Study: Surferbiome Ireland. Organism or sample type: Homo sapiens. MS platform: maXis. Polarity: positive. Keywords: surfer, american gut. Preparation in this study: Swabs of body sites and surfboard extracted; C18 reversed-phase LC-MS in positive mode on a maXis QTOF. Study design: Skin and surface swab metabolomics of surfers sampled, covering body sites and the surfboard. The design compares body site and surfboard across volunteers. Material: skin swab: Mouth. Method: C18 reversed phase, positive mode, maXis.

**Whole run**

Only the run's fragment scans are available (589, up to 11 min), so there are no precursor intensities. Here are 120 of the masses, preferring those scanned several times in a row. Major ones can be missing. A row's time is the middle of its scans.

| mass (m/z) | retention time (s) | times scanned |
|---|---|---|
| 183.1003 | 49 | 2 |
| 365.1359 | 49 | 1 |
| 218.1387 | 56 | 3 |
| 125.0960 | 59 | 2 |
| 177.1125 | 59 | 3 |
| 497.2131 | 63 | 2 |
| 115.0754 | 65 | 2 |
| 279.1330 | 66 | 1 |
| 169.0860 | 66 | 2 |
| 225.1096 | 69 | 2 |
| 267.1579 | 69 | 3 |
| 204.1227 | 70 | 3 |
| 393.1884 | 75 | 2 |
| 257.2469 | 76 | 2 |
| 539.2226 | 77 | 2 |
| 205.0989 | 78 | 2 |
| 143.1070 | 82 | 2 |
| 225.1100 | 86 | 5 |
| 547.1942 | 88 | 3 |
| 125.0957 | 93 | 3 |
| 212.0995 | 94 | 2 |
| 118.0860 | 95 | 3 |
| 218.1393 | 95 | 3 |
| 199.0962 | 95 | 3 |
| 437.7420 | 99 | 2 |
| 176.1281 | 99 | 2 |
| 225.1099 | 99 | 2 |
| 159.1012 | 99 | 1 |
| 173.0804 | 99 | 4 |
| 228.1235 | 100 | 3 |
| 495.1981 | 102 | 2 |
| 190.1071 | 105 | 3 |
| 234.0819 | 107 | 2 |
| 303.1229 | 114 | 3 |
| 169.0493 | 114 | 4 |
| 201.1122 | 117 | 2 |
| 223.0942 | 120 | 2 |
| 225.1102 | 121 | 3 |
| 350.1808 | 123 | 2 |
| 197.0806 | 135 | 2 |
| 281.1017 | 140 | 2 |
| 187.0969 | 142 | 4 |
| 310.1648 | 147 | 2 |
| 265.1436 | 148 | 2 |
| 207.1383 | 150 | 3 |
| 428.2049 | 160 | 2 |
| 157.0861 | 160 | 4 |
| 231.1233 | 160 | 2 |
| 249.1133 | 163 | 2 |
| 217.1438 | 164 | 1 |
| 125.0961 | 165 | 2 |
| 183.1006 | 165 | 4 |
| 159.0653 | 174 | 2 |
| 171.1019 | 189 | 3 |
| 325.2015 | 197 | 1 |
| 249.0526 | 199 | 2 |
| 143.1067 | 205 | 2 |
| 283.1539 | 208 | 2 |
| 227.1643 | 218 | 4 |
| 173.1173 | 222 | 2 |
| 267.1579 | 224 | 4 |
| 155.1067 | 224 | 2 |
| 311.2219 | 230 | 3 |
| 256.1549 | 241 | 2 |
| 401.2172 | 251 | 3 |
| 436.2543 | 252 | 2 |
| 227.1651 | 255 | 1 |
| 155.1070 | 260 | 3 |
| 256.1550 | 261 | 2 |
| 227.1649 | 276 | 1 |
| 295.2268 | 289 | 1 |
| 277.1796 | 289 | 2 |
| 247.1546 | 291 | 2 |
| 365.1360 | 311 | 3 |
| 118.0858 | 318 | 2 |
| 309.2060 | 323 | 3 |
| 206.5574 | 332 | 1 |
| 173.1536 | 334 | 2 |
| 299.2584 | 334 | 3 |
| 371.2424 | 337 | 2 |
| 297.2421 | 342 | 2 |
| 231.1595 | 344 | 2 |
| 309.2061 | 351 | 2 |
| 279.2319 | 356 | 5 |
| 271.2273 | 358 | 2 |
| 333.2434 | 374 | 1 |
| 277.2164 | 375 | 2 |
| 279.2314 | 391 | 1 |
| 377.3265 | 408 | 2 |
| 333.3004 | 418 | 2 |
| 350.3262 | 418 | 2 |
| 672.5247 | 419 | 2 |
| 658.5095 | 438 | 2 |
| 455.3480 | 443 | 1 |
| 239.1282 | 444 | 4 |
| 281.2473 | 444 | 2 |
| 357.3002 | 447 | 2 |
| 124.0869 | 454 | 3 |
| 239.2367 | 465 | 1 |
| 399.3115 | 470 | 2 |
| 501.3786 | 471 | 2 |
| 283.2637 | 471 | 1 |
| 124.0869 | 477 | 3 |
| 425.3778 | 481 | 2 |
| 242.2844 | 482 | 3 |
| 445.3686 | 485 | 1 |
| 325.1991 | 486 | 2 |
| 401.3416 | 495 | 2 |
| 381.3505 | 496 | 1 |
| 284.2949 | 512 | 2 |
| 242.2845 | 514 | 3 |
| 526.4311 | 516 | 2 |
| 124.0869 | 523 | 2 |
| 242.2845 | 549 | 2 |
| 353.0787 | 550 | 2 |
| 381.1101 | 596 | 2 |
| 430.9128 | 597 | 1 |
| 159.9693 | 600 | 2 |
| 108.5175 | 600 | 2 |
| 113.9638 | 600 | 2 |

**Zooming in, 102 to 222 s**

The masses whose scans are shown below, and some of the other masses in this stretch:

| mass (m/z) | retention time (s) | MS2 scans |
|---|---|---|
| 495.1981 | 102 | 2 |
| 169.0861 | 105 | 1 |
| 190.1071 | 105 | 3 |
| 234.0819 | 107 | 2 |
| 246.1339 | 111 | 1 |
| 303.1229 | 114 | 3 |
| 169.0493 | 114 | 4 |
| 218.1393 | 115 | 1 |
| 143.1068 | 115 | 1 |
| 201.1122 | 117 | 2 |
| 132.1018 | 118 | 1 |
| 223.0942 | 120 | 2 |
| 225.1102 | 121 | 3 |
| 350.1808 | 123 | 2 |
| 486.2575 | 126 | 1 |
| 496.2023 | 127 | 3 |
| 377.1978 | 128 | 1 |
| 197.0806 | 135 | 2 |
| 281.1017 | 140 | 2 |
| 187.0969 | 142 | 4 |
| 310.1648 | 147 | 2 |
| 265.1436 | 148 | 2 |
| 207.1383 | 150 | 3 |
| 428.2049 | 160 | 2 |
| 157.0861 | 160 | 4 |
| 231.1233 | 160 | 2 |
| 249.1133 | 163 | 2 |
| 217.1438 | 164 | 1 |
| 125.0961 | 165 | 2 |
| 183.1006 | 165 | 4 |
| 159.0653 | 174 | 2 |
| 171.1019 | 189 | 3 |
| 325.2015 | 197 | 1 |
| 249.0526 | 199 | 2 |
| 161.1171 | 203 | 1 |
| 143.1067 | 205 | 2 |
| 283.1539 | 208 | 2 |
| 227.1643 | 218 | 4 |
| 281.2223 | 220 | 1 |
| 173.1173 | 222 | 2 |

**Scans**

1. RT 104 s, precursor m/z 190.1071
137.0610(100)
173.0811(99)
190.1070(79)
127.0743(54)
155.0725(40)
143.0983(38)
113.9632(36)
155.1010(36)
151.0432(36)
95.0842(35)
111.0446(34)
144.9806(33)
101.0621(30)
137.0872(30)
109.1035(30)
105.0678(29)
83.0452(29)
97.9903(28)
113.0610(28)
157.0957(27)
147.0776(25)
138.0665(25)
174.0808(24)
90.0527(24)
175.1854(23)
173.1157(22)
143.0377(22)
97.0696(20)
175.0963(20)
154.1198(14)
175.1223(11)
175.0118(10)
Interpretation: Losses from the precursor: NH3 to 173.0811. Assigned ions: 173.0811 C8H13O4+, 127.0743 C7H11O2+, 111.0446 C6H7O2+. Ion formula C8H16NO4+; adduct and structure open.

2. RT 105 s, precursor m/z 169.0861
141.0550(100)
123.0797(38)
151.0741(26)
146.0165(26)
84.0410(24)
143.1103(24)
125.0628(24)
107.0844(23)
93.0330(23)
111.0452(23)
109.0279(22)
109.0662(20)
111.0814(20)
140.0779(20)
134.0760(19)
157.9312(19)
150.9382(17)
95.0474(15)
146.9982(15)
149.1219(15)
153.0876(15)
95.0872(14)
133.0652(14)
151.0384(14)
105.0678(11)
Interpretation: Losses from the precursor: H2O to 151.0741, C2H4 to 141.0550, 2 H2O to 133.0652, CH2O2 to 123.0797. By mass alone: 141.0550 C7H9O3+, 111.0814 C7H11O+. Formula candidates: C9H13O3+ 0.73. The first would be C9H12O3 as [M+H]+. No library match.

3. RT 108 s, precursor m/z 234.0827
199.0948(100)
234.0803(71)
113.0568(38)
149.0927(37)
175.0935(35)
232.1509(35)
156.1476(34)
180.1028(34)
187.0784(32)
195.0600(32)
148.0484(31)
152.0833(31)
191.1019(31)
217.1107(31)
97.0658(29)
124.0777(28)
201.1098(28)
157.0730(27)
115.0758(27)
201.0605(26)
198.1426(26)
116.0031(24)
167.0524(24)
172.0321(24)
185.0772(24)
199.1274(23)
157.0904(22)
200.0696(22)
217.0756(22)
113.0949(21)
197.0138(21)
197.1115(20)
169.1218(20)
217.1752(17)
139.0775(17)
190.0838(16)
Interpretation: No formula scored well. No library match.

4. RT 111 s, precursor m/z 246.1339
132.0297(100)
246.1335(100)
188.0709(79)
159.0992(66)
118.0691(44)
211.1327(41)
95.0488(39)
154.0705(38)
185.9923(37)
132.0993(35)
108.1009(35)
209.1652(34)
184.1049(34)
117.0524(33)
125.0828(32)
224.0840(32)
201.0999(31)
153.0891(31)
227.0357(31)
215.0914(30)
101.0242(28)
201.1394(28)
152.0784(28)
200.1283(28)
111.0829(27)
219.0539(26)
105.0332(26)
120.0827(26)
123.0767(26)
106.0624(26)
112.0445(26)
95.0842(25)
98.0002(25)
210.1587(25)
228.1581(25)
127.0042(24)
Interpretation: Losses from the precursor: CH5N to 215.0914, CH2O2 to 200.1283. Best ion formula, uncertain: C11H20NO5+. A better scan would help confirm this.

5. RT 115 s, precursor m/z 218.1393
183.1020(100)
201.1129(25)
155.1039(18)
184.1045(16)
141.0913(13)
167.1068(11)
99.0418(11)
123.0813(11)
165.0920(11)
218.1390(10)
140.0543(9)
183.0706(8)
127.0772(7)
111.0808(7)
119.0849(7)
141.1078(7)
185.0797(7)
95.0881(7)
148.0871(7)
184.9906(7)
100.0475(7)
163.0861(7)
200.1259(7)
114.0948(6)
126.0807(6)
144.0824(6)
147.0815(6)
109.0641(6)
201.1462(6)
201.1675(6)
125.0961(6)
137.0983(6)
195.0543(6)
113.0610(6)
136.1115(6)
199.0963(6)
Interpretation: Ion formula C10H20NO4+; adduct and structure open.

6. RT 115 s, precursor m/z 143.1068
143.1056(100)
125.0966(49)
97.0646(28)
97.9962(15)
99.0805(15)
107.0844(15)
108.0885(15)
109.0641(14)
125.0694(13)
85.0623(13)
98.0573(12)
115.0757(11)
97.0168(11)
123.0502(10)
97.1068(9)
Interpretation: Losses from the precursor: H2O to 125.0966, C2H4 to 115.0757, 2 H2O to 107.0844, C2H6O to 97.0646. Fragments: 125.0966 C8H13O+, 115.0757 C6H11O2+, 109.0641 C7H9O+, 99.0805 C6H11O+, 97.0646 C6H9O+. Likely formula C8H14O2 ([M+H]+, ion C8H15O2+).
Chance of each structure for C8H14O2 [M+H]+:
CCCC1CCCC(=O)O1 (0.21)
1,5-dimethyl-6,7-dioxabicyclo[3.2.1]octane, CC12CCCC(C)(C1)OO2 (0.07)
4-(oxolan-2-yl)but-3-en-1-ol, OCCC=CC1CCCO1 (0.04)
something else (0.68)

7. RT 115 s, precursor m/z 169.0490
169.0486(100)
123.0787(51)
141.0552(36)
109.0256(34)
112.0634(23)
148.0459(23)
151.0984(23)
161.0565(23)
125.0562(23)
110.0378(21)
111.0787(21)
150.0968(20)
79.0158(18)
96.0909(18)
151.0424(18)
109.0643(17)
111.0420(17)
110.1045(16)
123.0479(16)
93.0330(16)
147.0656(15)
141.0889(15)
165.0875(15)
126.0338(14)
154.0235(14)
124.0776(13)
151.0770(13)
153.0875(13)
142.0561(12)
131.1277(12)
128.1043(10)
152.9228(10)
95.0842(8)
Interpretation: Ion formula C8H9O4+; adduct and structure open. A better scan would help confirm this. Some main peaks are unassigned, so the spectrum may be mixed.

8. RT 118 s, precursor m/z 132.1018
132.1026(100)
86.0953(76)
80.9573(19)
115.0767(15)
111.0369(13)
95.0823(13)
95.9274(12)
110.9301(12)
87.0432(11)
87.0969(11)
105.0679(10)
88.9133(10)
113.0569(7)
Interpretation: Losses from the precursor: C2H7N to 87.0432, CH2O2 to 86.0953. Ion formula C6H14NO2+; adduct and structure open. A better scan would help confirm this.

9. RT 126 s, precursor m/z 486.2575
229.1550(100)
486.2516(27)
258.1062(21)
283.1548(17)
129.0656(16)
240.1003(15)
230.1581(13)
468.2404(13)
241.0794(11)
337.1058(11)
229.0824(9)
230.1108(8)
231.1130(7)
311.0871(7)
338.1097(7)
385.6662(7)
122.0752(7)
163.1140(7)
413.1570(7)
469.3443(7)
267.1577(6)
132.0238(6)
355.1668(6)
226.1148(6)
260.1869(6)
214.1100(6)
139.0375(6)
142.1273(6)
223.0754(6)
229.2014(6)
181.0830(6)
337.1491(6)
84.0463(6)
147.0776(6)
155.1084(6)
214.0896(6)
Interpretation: By mass alone: 129.0656 C5H9N2O2+. No formula scored well. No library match.

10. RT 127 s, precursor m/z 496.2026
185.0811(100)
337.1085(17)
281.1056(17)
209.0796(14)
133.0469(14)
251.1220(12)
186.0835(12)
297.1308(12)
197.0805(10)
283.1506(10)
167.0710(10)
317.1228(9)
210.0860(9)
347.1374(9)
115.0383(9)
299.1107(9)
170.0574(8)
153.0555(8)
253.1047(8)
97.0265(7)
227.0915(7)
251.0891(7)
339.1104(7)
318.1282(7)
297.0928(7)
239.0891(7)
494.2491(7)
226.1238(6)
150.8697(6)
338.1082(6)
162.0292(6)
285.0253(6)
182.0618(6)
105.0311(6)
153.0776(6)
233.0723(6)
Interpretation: Likely formula C20H30O13 ([M+NH4]+, ion C20H34NO13+).
Chance of each structure for C20H30O13 [M+NH4]+:
COc1cc(OC2OC(COC3OCC(O)C(O)C3O)C(O)C(O)C2O)cc(OC)c1OC (0.14)
COc1cc(OC2OC(COC3OC(CO)C(O)C3O)C(O)C(O)C2O)cc(OC)c1OC (0.10)
Kelampayoside A, COc1cc(OC2OC(COC3OCC(O)(CO)C3O)C(O)C(O)C2O)cc(OC)c1OC (0.04)
something else (0.72)

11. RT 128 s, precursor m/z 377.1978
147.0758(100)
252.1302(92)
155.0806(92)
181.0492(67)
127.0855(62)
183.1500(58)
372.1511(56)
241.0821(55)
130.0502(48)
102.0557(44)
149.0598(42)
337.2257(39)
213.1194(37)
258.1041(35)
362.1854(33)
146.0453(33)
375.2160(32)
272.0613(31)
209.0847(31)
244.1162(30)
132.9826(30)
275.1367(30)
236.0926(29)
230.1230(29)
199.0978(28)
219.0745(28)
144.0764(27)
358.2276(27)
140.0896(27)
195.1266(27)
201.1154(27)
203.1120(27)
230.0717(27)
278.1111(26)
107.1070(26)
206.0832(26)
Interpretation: By mass alone: 147.0758 C5H11N2O3+, 144.0764 C5H10N3O2+, 130.0502 C5H8NO3+, 102.0557 C4H8NO2+. No formula scored well. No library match.

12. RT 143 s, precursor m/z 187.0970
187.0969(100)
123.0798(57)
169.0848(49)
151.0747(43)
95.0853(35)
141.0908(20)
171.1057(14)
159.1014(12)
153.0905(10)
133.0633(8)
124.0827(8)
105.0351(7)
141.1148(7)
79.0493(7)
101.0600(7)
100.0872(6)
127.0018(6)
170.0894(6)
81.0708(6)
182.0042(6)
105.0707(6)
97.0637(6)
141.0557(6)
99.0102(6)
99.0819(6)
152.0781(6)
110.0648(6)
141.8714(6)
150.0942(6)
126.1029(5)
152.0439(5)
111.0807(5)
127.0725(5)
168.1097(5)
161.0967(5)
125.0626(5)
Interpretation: Ion formula C9H15O4+; adduct and structure open.

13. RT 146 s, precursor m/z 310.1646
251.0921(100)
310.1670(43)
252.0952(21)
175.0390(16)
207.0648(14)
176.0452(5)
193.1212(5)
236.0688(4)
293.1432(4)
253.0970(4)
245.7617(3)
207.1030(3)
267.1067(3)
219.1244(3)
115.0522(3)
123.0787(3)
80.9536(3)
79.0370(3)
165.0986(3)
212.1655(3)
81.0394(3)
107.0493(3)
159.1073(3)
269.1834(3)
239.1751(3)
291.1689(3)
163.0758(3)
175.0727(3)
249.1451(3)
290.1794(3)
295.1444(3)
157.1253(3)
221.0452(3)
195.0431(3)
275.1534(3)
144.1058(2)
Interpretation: [M]+ of C16H24NO5, probably Sinapine, COc1cc(C=CC(=O)OCC[N+](C)(C)C)cc(OC)c1O.
Chance of each structure for C16H24NO5 [M]+:
Sinapine, COc1cc(C=CC(=O)OCC[N+](C)(C)C)cc(OC)c1O (0.89)
something else (0.11)

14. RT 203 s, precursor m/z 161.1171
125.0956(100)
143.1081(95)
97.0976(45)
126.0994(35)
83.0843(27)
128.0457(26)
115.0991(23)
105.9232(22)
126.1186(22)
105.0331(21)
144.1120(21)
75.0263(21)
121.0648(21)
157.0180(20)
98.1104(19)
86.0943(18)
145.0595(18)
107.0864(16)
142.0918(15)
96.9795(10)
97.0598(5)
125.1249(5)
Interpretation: Losses from the precursor: 2 H2O to 125.0956. Likely formula C8H16O3 ([M+H]+, ion C8H17O3+).

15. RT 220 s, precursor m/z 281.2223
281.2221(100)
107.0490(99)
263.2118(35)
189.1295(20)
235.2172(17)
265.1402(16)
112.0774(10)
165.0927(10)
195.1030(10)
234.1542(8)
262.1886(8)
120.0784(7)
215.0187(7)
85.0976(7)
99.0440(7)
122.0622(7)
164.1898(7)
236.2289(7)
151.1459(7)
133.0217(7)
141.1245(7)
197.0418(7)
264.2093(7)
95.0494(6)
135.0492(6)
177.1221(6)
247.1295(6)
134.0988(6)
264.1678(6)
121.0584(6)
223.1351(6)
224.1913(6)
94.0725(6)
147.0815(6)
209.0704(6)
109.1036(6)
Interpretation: Losses from the precursor: H2O to 263.2118, CH2O2 to 235.2172. Likely formula C16H28N2O2 ([M+H]+, ion C16H29N2O2+).

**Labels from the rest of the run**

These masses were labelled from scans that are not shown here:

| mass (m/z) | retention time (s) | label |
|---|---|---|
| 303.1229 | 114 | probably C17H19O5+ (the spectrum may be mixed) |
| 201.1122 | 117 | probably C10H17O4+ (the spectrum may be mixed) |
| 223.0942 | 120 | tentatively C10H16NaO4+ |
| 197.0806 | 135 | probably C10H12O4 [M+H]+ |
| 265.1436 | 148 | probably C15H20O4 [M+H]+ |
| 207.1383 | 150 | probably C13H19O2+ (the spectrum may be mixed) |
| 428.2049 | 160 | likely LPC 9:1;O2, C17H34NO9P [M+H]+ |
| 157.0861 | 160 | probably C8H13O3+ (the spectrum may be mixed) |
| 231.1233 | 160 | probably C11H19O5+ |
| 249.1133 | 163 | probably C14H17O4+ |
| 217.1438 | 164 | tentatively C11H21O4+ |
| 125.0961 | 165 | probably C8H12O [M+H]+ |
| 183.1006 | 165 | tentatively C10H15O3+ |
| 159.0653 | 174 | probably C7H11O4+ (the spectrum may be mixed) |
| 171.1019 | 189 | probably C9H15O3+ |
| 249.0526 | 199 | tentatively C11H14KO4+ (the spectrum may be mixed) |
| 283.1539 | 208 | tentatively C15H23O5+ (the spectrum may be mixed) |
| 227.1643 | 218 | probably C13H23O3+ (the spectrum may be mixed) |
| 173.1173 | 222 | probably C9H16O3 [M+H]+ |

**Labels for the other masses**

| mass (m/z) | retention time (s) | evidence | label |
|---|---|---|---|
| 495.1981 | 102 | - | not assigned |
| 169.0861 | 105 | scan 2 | not assigned |
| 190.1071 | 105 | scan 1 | probably C8H16NO4+ |
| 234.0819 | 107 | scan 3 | not assigned |
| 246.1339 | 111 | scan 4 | tentatively C11H20NO5+ |
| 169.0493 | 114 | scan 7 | probably C8H9O4+ (the spectrum may be mixed) |
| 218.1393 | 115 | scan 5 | C10H20NO4+ |
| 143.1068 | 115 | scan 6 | probably C8H14O2 [M+H]+ |
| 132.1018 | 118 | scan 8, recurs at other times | probably C6H14NO2+ (perhaps background, or a peak's tail) |
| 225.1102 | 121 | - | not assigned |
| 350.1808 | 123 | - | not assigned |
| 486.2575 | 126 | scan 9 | not assigned |
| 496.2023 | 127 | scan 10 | probably C20H30O13 [M+NH4]+ |
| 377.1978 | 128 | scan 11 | not assigned |
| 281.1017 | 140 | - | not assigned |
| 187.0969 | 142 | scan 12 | C9H15O4+ |
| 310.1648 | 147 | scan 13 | likely Sinapine, C16H24NO5 [M]+ |
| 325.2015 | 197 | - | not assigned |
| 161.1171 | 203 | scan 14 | probably C8H16O3 [M+H]+ |
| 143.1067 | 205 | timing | probably [M+H-H2O]+ of the molecule that gives 161.1171 (C8H16O3) |
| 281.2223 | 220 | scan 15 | probably C16H28N2O2 [M+H]+ |

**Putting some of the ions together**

- At 203 s, 2 masses probably come from one molecule, C8H16O3: 161.1171 [M+H]+ and 143.1067 [M+H-H2O]+.